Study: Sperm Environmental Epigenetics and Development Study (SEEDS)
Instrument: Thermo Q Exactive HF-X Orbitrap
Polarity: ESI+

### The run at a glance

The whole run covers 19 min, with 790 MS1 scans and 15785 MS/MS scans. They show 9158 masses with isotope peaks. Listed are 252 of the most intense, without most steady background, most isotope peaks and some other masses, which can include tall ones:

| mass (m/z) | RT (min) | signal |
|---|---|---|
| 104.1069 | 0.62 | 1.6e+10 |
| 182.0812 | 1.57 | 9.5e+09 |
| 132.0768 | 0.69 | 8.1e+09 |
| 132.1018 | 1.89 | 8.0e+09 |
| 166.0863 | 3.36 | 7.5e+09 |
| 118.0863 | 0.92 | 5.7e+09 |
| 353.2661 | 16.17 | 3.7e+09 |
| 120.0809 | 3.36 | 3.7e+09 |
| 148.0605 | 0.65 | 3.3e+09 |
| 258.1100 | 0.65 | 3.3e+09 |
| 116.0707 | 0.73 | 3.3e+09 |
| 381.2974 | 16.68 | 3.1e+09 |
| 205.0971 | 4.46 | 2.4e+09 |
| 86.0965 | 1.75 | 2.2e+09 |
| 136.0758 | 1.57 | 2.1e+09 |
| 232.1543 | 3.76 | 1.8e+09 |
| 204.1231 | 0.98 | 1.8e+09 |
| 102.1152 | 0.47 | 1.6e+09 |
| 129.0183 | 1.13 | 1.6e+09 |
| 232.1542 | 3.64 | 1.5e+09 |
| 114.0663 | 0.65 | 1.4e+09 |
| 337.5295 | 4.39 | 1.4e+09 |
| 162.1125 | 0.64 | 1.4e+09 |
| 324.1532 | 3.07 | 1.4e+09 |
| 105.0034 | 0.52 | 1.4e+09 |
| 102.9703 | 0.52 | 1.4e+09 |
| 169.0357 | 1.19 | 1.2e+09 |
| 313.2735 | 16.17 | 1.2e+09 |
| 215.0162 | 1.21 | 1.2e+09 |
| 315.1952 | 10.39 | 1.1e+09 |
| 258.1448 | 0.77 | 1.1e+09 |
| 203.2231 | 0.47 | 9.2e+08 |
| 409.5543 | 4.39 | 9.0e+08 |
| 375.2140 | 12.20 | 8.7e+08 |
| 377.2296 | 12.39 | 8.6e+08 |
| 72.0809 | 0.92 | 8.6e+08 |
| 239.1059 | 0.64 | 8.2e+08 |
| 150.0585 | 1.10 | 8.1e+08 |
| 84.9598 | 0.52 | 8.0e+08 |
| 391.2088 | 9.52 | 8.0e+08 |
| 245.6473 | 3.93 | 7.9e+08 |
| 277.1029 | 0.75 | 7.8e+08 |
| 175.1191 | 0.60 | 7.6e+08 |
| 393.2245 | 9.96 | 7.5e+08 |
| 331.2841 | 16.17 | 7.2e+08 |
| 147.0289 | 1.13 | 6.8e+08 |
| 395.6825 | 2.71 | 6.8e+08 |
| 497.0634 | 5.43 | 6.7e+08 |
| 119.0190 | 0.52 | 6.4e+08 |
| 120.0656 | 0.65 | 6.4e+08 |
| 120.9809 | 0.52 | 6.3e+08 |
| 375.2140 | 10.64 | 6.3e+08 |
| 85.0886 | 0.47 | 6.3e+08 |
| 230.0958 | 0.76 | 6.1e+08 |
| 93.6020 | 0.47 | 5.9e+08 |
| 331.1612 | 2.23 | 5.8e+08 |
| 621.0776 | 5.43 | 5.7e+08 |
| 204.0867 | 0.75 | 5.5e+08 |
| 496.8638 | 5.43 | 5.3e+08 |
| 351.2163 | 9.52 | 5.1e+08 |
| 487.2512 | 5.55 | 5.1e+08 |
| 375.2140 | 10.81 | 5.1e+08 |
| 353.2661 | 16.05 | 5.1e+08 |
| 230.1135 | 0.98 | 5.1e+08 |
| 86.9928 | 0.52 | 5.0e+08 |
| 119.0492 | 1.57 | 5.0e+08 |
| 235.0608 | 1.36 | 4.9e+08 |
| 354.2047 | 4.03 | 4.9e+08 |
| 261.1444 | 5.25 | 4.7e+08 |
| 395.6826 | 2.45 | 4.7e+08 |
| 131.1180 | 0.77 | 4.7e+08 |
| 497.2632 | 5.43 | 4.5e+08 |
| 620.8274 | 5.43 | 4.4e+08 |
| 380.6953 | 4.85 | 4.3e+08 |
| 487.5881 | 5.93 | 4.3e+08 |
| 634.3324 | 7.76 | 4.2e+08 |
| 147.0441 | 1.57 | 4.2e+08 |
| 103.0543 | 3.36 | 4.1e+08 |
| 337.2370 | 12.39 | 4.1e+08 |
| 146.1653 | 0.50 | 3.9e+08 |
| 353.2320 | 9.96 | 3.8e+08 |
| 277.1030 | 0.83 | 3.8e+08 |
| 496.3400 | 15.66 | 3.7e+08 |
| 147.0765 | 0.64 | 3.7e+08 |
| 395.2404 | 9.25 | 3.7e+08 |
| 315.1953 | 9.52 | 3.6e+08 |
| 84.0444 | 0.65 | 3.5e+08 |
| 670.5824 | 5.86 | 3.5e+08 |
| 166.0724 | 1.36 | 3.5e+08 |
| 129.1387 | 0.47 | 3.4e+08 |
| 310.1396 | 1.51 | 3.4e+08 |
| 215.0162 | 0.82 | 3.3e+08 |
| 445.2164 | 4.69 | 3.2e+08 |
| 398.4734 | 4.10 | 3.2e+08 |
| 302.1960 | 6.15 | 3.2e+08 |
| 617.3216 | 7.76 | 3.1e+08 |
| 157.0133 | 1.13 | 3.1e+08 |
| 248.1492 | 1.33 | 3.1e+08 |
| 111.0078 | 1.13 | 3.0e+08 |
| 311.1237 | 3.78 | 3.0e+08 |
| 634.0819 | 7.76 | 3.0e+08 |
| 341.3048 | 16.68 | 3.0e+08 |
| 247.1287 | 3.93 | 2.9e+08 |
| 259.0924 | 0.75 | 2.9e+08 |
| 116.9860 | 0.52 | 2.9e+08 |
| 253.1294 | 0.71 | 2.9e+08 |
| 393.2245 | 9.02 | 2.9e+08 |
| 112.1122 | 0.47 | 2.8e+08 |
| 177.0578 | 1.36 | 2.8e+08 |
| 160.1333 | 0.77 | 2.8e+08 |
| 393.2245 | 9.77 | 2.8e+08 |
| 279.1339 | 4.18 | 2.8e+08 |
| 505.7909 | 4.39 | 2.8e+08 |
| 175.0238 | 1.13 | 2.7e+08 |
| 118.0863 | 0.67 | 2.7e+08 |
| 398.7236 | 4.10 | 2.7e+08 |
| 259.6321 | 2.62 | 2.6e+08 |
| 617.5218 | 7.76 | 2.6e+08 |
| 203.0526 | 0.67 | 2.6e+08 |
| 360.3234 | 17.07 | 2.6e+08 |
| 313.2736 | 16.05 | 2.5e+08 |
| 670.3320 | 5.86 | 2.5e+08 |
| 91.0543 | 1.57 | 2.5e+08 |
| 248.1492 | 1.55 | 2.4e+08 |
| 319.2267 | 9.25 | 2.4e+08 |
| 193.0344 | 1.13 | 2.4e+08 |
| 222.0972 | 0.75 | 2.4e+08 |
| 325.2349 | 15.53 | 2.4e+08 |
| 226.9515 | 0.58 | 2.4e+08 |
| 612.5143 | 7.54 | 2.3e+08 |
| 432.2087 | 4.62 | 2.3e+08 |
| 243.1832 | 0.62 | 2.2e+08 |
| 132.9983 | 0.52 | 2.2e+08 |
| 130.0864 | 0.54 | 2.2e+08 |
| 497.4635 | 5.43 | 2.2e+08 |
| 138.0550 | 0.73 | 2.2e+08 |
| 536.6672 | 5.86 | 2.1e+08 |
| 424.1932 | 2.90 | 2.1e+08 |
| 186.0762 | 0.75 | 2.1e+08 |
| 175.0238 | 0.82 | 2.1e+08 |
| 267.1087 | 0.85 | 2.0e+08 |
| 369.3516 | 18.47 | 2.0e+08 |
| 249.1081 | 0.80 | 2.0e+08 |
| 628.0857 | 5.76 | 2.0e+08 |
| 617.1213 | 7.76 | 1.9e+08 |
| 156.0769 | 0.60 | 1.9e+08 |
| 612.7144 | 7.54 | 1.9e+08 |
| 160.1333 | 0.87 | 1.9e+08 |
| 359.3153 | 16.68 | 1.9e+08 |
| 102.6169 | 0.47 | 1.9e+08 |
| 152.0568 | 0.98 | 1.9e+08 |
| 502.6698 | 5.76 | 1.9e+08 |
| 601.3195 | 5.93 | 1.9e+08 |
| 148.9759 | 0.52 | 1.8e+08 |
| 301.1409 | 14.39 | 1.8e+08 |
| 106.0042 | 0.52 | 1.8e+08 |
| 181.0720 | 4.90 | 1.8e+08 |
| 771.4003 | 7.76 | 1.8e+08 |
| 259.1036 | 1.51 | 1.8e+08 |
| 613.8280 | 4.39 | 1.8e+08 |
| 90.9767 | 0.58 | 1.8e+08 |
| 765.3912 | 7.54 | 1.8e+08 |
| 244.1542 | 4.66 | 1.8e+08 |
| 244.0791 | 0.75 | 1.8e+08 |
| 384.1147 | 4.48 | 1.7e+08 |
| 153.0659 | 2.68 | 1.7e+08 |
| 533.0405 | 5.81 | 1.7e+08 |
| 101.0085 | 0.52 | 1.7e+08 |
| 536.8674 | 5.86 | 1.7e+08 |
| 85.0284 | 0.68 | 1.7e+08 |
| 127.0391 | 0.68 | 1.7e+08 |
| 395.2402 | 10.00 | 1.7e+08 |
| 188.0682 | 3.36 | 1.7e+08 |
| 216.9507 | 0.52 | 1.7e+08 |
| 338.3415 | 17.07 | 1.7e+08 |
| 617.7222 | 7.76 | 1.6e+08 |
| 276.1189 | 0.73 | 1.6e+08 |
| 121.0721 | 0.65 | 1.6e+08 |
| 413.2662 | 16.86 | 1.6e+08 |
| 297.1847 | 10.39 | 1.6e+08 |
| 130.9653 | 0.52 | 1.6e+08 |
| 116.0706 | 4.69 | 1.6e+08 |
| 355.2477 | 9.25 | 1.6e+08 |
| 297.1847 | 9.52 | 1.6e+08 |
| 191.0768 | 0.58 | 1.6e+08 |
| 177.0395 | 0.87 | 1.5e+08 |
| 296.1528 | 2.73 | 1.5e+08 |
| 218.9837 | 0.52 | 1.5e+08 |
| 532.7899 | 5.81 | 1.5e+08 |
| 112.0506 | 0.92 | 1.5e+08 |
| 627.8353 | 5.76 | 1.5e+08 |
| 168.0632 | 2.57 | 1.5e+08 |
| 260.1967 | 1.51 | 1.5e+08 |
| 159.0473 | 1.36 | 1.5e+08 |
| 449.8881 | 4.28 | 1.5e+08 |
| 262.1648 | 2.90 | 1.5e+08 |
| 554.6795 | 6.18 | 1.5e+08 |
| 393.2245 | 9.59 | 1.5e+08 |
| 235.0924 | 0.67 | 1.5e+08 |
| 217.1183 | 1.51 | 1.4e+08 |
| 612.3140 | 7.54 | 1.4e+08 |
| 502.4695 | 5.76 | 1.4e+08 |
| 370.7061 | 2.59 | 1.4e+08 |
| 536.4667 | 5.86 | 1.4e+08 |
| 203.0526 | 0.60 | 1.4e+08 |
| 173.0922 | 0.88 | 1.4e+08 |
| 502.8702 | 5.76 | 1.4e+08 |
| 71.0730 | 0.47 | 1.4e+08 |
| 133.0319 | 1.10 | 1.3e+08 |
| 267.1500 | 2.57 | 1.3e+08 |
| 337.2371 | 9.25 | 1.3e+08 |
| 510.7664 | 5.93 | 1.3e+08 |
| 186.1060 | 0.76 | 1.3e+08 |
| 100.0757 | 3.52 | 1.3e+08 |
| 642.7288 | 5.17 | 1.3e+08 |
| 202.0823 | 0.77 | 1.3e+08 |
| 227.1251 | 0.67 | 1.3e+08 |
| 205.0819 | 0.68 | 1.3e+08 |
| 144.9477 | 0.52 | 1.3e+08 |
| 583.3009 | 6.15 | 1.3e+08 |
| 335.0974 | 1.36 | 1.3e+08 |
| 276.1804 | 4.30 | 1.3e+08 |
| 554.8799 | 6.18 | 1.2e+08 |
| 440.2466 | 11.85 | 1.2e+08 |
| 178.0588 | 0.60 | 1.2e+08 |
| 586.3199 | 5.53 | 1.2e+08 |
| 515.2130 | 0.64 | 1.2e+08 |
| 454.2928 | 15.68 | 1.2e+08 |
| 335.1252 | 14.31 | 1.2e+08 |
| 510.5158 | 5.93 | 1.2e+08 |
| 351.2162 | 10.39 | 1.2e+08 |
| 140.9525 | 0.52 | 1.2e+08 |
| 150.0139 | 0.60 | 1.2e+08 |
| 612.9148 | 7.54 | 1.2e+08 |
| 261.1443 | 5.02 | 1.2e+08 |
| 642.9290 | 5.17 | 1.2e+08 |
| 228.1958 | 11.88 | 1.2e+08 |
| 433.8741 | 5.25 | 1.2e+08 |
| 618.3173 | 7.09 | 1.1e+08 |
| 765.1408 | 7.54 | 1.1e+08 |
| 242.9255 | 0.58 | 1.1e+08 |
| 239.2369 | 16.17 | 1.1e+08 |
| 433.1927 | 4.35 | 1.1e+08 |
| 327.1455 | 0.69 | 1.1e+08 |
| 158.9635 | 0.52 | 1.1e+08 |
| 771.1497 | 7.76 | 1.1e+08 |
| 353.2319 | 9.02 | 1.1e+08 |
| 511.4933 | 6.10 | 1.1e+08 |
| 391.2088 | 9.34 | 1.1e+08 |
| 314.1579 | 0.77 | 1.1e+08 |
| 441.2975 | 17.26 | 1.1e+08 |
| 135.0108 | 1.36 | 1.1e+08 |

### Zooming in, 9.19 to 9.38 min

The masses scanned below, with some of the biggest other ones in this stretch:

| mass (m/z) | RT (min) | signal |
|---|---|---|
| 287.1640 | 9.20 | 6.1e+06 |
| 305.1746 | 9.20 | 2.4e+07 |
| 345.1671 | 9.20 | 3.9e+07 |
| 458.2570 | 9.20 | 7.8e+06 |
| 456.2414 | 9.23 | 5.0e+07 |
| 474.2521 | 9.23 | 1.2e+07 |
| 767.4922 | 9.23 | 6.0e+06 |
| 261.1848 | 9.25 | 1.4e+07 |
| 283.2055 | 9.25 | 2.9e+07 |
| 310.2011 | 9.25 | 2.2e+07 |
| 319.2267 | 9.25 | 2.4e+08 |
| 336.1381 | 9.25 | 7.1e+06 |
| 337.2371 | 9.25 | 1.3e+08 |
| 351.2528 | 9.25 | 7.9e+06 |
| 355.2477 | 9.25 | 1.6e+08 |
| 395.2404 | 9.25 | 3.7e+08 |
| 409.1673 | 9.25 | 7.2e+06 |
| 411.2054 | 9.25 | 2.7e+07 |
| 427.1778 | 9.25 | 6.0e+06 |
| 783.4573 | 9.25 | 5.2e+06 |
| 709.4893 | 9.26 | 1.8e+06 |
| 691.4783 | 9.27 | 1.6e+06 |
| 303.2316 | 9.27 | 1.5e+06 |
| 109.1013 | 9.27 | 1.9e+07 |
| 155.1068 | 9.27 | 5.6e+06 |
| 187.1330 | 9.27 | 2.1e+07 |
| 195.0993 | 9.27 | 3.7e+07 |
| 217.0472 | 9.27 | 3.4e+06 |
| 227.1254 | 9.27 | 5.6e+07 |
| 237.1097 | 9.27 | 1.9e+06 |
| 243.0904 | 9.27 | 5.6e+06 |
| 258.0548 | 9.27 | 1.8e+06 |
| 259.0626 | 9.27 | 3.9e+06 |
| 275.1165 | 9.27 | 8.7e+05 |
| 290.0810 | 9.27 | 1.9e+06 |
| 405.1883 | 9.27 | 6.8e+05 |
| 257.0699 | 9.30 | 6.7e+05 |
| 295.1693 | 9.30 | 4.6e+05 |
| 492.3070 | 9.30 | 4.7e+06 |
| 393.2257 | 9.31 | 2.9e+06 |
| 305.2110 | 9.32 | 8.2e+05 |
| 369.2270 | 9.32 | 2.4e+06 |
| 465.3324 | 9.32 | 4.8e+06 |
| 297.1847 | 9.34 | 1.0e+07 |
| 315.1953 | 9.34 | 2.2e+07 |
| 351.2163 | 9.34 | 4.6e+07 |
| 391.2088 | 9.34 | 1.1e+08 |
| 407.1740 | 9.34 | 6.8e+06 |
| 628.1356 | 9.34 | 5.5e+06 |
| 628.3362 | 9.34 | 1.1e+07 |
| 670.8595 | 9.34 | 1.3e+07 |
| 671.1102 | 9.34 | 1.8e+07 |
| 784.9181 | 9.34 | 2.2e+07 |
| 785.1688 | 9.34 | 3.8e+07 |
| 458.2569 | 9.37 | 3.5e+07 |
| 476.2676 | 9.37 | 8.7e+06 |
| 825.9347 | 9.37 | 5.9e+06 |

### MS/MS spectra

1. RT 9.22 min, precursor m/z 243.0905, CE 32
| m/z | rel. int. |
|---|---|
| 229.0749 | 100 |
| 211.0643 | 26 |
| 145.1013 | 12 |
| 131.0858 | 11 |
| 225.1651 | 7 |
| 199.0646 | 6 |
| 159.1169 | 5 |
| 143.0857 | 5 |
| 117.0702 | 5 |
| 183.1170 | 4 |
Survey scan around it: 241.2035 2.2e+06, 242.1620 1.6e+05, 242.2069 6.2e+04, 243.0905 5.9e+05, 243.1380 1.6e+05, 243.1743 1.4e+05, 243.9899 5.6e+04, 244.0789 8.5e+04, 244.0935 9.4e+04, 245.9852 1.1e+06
Likely metal adduct ion. This scan alone may not settle the call. (p = 0.87)

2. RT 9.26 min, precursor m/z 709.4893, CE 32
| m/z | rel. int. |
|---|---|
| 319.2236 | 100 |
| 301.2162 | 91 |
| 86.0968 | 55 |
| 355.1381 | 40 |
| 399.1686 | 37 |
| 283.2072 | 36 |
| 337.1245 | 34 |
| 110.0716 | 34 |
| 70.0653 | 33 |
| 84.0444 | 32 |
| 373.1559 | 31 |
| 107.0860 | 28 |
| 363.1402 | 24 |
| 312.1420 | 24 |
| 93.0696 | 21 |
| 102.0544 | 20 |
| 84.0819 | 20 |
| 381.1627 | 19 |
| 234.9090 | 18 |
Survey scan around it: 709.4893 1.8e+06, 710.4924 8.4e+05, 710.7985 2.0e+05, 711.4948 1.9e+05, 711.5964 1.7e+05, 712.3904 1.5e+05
By mass alone: 110.0716 C5H8N3+, 107.0860 C8H11+, 102.0544 C4H8NO2+, 93.0696 C7H9+, 86.0968 C5H12N+, 84.0444 C4H6NO+, 70.0653 C4H8N+.

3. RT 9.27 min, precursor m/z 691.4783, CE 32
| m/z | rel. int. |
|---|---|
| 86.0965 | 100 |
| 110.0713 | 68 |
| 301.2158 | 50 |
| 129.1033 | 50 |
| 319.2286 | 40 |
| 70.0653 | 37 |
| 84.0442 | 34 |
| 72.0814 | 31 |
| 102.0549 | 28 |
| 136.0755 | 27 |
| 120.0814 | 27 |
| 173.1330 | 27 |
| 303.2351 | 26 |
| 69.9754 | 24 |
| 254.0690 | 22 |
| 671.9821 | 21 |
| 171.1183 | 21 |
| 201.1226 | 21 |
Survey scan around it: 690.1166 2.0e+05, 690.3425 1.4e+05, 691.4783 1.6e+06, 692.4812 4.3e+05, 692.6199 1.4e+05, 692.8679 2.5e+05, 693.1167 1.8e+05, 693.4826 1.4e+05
By mass alone: 173.1330 C13H17+, 136.0755 C8H10NO+, 120.0814 C8H10N+, 110.0713 C5H8N3+, 102.0549 C4H8NO2+, 86.0965 C5H12N+, 84.0442 C4H6NO+, 72.0814 C4H10N+, 70.0653 C4H8N+.

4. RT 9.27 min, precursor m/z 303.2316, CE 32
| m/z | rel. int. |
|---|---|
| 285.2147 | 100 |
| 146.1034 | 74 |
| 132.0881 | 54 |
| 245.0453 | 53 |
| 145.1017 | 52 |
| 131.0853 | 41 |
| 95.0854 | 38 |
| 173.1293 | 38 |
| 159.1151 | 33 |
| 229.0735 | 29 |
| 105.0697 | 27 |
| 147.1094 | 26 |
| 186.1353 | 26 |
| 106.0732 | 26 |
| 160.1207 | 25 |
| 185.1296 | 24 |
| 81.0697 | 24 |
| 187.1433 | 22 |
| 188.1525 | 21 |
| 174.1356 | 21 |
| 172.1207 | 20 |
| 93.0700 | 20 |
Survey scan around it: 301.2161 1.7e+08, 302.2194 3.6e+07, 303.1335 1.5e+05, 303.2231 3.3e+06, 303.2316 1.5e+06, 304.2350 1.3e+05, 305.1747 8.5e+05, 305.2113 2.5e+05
By mass alone: 145.1017 C11H13+, 131.0853 C10H11+, 105.0697 C8H9+, 95.0854 C7H11+, 93.0700 C7H9+, 81.0697 C6H9+. The spectrum may be mixed.

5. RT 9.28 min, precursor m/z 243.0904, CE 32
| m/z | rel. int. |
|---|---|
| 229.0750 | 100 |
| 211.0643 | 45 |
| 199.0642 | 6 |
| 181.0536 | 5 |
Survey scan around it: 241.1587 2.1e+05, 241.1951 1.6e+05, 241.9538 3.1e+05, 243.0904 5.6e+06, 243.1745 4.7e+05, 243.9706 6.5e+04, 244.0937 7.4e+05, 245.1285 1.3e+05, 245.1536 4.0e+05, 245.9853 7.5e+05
Likely metal adduct ion. (p = 0.89)

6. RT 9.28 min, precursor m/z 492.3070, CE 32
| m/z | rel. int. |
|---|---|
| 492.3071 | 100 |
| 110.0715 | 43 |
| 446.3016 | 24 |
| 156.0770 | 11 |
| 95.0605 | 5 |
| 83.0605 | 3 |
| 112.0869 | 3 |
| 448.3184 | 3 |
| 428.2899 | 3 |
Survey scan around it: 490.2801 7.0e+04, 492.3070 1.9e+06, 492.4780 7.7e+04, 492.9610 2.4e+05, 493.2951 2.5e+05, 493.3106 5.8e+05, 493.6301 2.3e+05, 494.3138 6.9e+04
C26H42N3O6+; most likely C26H41N3O6 as [M+H]+. No structure assigned. (p = 0.81). Likely class: Carboxylic acids and derivatives.
Possible structures for C26H41N3O6 [M+H]+ (probability): CCCCCC(O)C=CC1C(O)CC(=O)C1CCCCCCC(=O)NC(Cc1cnc[nH]1)C(=O)O (in silico): 0.13; CCCCCC(O)C=CC1C2CC(OO2)C1CCCCCCC(=O)NC(Cc1cnc[nH]1)C(=O)O (in silico): 0.03; none of these: 0.84
Peaks: 83.0605 C4H7N2+; 95.0605 C5H7N2+; 110.0715 C5H8N3+; 112.0869 C5H10N3+; 156.0770 C6H10N3O2+; 428.2899 C25H38N3O3+ loss of CH2O2 + H2O; 446.3016 C25H40N3O4+ loss of CH2O2; 448.3184 C25H42N3O4+ loss of CO2; 492.3071 C26H42N3O6+ precursor

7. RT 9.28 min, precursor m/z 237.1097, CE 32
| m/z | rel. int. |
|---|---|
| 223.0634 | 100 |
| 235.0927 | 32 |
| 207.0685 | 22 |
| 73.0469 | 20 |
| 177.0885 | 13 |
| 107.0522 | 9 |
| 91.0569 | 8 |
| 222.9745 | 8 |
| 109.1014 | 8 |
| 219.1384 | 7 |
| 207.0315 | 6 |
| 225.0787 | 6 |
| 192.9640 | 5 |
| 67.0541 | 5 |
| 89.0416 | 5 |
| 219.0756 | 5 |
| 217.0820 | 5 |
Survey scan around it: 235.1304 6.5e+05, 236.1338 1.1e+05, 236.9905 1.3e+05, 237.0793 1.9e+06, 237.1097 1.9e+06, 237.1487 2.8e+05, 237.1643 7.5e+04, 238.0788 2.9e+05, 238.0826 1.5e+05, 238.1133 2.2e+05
Likely siloxane background ion. (p = 0.95) The spectrum may be mixed.

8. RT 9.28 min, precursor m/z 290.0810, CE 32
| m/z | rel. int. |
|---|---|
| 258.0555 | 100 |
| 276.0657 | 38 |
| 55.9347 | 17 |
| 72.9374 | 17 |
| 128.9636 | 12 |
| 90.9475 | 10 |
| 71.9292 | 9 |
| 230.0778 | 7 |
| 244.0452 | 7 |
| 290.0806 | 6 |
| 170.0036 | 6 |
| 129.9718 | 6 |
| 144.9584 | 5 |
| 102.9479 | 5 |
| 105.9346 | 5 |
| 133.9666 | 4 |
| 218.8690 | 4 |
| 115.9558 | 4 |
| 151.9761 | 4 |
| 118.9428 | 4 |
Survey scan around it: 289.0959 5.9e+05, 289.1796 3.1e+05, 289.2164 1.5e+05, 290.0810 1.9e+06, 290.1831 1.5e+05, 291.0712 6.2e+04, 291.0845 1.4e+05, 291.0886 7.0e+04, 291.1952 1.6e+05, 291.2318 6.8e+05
Likely iron adduct ion: FeC11H22O5+. (p = 0.92)

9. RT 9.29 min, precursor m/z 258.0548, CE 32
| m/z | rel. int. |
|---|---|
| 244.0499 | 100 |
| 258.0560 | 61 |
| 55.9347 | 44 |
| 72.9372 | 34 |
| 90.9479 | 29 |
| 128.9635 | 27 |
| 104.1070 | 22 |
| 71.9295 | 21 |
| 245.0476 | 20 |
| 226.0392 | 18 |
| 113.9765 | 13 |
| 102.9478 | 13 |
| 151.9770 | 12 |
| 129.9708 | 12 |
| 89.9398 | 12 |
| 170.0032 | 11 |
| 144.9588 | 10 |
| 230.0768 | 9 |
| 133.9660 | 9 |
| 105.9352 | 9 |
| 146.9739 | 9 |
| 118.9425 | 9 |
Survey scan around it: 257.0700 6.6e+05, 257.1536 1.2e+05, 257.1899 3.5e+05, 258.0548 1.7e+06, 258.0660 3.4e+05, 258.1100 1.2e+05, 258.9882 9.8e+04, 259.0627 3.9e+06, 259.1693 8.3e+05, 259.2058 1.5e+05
Likely inorganic or metal-containing ion. (p = 0.80)

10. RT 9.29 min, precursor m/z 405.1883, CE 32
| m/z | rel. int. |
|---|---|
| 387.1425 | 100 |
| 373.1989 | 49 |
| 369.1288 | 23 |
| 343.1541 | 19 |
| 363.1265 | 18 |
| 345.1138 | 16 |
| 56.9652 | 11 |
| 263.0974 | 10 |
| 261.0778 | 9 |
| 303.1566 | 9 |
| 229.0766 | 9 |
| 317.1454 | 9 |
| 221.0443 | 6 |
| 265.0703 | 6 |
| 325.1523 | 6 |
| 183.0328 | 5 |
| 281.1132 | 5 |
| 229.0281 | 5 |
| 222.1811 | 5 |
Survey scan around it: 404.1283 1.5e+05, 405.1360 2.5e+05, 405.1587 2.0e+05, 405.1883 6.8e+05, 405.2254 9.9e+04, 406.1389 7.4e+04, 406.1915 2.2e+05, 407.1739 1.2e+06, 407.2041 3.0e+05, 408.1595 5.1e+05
Tentative composition C20H30NaO7+. This scan alone may not settle the call.

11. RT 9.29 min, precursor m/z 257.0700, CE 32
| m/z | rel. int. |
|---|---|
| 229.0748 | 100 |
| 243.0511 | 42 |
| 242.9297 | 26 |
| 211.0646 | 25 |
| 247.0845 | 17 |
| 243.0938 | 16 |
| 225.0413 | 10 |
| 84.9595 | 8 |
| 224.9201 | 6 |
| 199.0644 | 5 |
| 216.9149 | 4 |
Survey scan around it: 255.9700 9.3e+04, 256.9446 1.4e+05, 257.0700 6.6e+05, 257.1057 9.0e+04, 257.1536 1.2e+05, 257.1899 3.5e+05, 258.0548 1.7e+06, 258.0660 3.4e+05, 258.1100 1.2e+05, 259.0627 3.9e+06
Precursor loses CO to 229.0748. The spectrum may be mixed.

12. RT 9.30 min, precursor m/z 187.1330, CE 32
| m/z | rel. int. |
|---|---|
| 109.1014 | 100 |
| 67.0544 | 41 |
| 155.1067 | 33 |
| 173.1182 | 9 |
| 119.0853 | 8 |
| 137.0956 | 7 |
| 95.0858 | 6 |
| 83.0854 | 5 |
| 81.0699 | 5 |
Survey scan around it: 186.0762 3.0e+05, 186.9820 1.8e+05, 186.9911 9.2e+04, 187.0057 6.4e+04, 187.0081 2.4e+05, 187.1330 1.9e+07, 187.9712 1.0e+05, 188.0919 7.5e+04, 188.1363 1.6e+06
C10H19O3+; most likely C10H18O3 as [M+H]+. No structure assigned. (p = 0.99).
Possible structures for C10H18O3 [M+H]+ (probability): Methyl 9-oxononanoate, COC(=O)CCCCCCCC=O: 0.31; none of these: 0.69
Peaks: 67.0544 C5H7+; 81.0699 C6H9+; 83.0854 C6H11+; 95.0858 C7H11+ loss of C3H8O3; 109.1014 C8H13+ loss of C2H6O3; 119.0853 C9H11+; 137.0956 C9H13O+; 155.1067 C9H15O2+ loss of CH4O; 173.1182 C9H17O3+ loss of CH2

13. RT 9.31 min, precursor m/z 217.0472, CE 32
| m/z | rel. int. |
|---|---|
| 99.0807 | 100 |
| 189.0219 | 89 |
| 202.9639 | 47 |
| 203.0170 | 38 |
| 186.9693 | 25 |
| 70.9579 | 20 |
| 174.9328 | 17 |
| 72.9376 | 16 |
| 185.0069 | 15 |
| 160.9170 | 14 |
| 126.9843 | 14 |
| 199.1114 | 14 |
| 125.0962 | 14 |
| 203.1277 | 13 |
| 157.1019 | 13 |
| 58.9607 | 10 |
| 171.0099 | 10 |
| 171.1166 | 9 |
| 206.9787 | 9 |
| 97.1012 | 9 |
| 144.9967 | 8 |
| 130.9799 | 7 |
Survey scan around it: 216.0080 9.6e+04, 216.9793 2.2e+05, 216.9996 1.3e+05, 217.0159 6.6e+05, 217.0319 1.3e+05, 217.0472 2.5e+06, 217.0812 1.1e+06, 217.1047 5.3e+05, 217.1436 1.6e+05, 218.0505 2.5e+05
Tentative composition C10H10NaO4+. Another ion of the same compound would help confirm this. Some main peaks are unassigned, so the spectrum may be mixed. The spectrum may be mixed.

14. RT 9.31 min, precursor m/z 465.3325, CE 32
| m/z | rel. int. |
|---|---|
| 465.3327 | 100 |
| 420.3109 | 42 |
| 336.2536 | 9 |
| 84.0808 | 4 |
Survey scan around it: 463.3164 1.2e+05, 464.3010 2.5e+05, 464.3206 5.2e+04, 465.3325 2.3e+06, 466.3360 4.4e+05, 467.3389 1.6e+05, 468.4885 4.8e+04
Tentative composition C26H45N2O5+. (p = 0.83).
Peaks: 84.0808 C5H10N+; 336.2536 C20H34NO3+; 420.3109 C25H42NO4+ loss of CH3NO; 465.3327 C26H45N2O5+ precursor

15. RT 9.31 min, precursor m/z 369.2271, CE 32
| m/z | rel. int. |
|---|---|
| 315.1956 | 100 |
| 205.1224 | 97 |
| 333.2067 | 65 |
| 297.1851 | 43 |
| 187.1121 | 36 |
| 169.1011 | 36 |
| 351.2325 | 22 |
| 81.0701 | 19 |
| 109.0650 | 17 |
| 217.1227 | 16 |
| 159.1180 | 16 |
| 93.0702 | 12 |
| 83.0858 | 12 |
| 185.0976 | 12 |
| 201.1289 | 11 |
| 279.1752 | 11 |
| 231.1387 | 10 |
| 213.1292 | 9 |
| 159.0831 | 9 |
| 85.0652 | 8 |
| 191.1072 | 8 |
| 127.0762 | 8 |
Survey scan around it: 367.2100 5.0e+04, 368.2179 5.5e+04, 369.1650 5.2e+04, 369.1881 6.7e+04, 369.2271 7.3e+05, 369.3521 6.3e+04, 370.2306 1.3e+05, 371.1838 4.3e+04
C20H33O6+; most likely C20H32O6 as [M+H]+. No structure assigned. (p = 0.79).
Peaks: 81.0701 C6H9+; 83.0858 C6H11+; 85.0652 C5H9O+; 93.0702 C7H9+; 109.0650 C7H9O+; 127.0762 C7H11O2+; 169.1011 C13H13+; 187.1121 C13H15O+; 191.1072 C12H15O2+; 205.1224 C13H17O2+; 279.1752 C20H23O+; 297.1851 C20H25O2+; 315.1956 C20H27O3+ loss of 3 H2O; 333.2067 C20H29O4+ loss of 2 H2O

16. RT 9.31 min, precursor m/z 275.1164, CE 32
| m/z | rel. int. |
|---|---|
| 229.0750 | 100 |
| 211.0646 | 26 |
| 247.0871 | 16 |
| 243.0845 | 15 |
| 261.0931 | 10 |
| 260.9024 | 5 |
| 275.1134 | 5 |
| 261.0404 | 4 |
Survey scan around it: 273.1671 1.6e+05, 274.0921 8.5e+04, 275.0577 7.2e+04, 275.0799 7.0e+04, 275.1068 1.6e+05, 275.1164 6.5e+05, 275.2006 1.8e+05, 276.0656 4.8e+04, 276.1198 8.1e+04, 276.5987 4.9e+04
Likely metal adduct ion. (p = 0.67)

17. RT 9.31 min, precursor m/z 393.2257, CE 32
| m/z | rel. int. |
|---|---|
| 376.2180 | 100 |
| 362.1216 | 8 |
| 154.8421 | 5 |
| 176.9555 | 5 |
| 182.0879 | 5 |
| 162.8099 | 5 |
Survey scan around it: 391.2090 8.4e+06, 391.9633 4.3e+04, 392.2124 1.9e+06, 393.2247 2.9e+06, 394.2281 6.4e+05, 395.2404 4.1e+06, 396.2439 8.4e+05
Tentative composition C20H34NaO6+. This scan alone may not settle the call. Some main peaks are unassigned, so the spectrum may be mixed.

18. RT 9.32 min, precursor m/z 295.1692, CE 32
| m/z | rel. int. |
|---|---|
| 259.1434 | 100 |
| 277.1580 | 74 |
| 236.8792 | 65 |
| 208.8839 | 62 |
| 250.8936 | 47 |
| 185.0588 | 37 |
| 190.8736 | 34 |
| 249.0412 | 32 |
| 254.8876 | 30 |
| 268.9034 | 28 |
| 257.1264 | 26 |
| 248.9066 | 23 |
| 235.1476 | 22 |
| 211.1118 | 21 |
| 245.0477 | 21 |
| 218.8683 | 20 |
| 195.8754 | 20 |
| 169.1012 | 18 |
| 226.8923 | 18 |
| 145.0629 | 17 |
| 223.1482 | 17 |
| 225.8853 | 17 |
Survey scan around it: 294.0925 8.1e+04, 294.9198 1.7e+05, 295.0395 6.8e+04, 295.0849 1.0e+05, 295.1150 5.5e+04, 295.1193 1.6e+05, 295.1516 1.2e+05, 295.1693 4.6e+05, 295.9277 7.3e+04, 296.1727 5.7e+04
Precursor loses H2O to 277.1580. By mass alone: 169.1012 C13H13+. The spectrum may be mixed.

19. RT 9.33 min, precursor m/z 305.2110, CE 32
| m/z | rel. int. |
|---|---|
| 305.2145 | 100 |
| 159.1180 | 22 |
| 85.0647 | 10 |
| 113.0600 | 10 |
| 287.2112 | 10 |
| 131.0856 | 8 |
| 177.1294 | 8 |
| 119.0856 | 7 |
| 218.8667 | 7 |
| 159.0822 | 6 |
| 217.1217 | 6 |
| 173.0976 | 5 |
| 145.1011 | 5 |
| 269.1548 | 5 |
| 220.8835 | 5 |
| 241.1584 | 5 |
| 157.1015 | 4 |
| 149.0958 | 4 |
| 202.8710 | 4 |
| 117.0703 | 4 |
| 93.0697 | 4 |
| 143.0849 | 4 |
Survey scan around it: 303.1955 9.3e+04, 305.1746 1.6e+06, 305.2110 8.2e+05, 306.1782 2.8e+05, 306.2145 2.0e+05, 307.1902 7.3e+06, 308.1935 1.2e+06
By mass alone: 157.1015 C12H13+, 145.1011 C11H13+, 131.0856 C10H11+, 119.0856 C9H11+, 117.0703 C9H9+, 113.0600 C6H9O2+, 93.0697 C7H9+, 85.0647 C5H9O+. The spectrum may be mixed.

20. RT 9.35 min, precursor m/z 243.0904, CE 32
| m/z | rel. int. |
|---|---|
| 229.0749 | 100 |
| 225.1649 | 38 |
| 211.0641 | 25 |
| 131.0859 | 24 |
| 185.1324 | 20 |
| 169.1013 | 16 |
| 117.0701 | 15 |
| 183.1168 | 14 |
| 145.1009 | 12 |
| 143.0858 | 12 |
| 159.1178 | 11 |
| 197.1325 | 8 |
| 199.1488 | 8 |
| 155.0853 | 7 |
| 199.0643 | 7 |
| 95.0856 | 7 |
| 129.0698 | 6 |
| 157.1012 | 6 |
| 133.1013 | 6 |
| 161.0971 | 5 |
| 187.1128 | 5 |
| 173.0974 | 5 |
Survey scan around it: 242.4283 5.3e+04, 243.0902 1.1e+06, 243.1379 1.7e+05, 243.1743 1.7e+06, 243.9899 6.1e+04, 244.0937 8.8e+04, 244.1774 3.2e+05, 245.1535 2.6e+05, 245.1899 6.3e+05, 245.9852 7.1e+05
Likely metal adduct ion. This scan alone may not settle the call. (p = 0.87) The spectrum may be mixed.

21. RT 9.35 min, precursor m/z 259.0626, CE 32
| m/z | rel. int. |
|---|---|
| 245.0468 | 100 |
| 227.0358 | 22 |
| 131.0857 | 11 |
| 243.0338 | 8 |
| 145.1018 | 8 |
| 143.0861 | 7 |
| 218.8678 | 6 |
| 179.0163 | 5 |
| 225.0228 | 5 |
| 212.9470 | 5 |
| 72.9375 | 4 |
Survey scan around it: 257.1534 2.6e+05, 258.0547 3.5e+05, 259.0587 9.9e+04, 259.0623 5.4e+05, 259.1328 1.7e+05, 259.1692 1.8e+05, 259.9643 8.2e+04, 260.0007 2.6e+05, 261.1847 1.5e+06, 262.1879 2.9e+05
Precursor loses CH4O to 227.0358. By mass alone: 143.0861 C11H11+, 131.0857 C10H11+.

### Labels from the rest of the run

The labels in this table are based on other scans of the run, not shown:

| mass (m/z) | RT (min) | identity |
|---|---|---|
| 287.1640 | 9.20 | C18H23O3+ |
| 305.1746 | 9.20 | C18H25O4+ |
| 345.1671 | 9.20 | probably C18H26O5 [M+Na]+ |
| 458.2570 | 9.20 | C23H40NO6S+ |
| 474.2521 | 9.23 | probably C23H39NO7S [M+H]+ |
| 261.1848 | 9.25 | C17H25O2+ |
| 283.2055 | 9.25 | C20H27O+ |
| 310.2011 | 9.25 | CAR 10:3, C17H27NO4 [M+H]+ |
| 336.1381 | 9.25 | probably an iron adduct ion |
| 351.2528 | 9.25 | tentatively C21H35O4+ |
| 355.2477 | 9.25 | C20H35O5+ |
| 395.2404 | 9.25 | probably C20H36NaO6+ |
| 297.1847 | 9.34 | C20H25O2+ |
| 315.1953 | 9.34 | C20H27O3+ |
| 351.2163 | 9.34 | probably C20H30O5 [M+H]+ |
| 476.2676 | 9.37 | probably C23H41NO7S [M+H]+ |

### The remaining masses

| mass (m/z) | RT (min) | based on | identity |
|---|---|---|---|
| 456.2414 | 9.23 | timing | probably [M+H-H2O]+ of the molecule that gives 474.2521 (C23H39NO7S) |
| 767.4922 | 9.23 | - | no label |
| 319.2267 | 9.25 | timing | probably [M+H-2H2O]+ of the molecule that gives 355.2477 (C20H34O5) |
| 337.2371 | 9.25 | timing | probably [M+H-H2O]+ of the molecule that gives 355.2477 (C20H34O5) |
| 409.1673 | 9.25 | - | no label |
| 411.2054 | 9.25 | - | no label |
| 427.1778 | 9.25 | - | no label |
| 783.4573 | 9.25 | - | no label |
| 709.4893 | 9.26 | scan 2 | no label |
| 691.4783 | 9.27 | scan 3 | no label |
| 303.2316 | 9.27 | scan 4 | no label |
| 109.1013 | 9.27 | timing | probably an in-source fragment of the molecule that gives 187.1330 (C10H18O3) |
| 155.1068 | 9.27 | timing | probably an in-source fragment of the molecule that gives 187.1330 (C10H18O3) |
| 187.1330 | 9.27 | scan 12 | probably C10H18O3 [M+H]+ |
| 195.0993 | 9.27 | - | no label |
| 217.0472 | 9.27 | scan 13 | tentatively C10H10NaO4+ (the spectrum may be mixed) |
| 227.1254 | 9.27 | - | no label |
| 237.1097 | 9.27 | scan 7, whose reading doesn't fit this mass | no label |
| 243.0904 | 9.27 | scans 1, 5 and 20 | probably a metal adduct ion |
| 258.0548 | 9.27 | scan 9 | probably an inorganic or metal-containing ion |
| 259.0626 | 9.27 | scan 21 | no label |
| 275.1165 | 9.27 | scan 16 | probably a metal adduct ion |
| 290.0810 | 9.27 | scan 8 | probably an iron adduct ion |
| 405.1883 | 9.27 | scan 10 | tentatively C20H30NaO7+ |
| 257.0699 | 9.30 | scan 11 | no label |
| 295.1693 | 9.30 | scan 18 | no label |
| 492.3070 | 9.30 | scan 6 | probably C26H41N3O6 [M+H]+ |
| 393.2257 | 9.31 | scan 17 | tentatively C20H34NaO6+ (the spectrum may be mixed) |
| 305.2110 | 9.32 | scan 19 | no label |
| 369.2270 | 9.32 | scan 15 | probably C20H32O6 [M+H]+ |
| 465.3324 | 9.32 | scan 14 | tentatively C26H45N2O5+ |
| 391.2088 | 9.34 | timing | probably [M+Na]+ of the molecule that gives 369.2270 (C20H32O6) |
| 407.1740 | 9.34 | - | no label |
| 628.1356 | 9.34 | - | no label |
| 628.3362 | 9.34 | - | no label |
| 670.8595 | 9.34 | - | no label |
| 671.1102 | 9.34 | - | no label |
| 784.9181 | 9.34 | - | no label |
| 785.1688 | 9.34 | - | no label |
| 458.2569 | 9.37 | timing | probably [M+H-H2O]+ of the molecule that gives 476.2676 (C23H41NO7S) |
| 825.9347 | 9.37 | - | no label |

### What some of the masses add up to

- At 9.23 min, 2 masses probably come from one molecule, C23H39NO7S: 474.2521 [M+H]+ and 456.2414 [M+H-H2O]+.
- At 9.25 min, 3 masses probably come from one molecule, C20H34O5: 355.2477 [M+H]+, 337.2371 [M+H-H2O]+ and 319.2267 [M+H-2H2O]+.
- At 9.27 min, 3 masses probably come from one molecule, C10H18O3: 187.1330 [M+H]+, 109.1013 fragment and 155.1068 fragment.
- At 9.32 min, 2 masses probably come from one molecule, C20H32O6: 369.2270 [M+H]+ and 391.2088 [M+Na]+.
- At 9.37 min, 2 masses probably come from one molecule, C23H41NO7S: 476.2676 [M+H]+ and 458.2569 [M+H-H2O]+.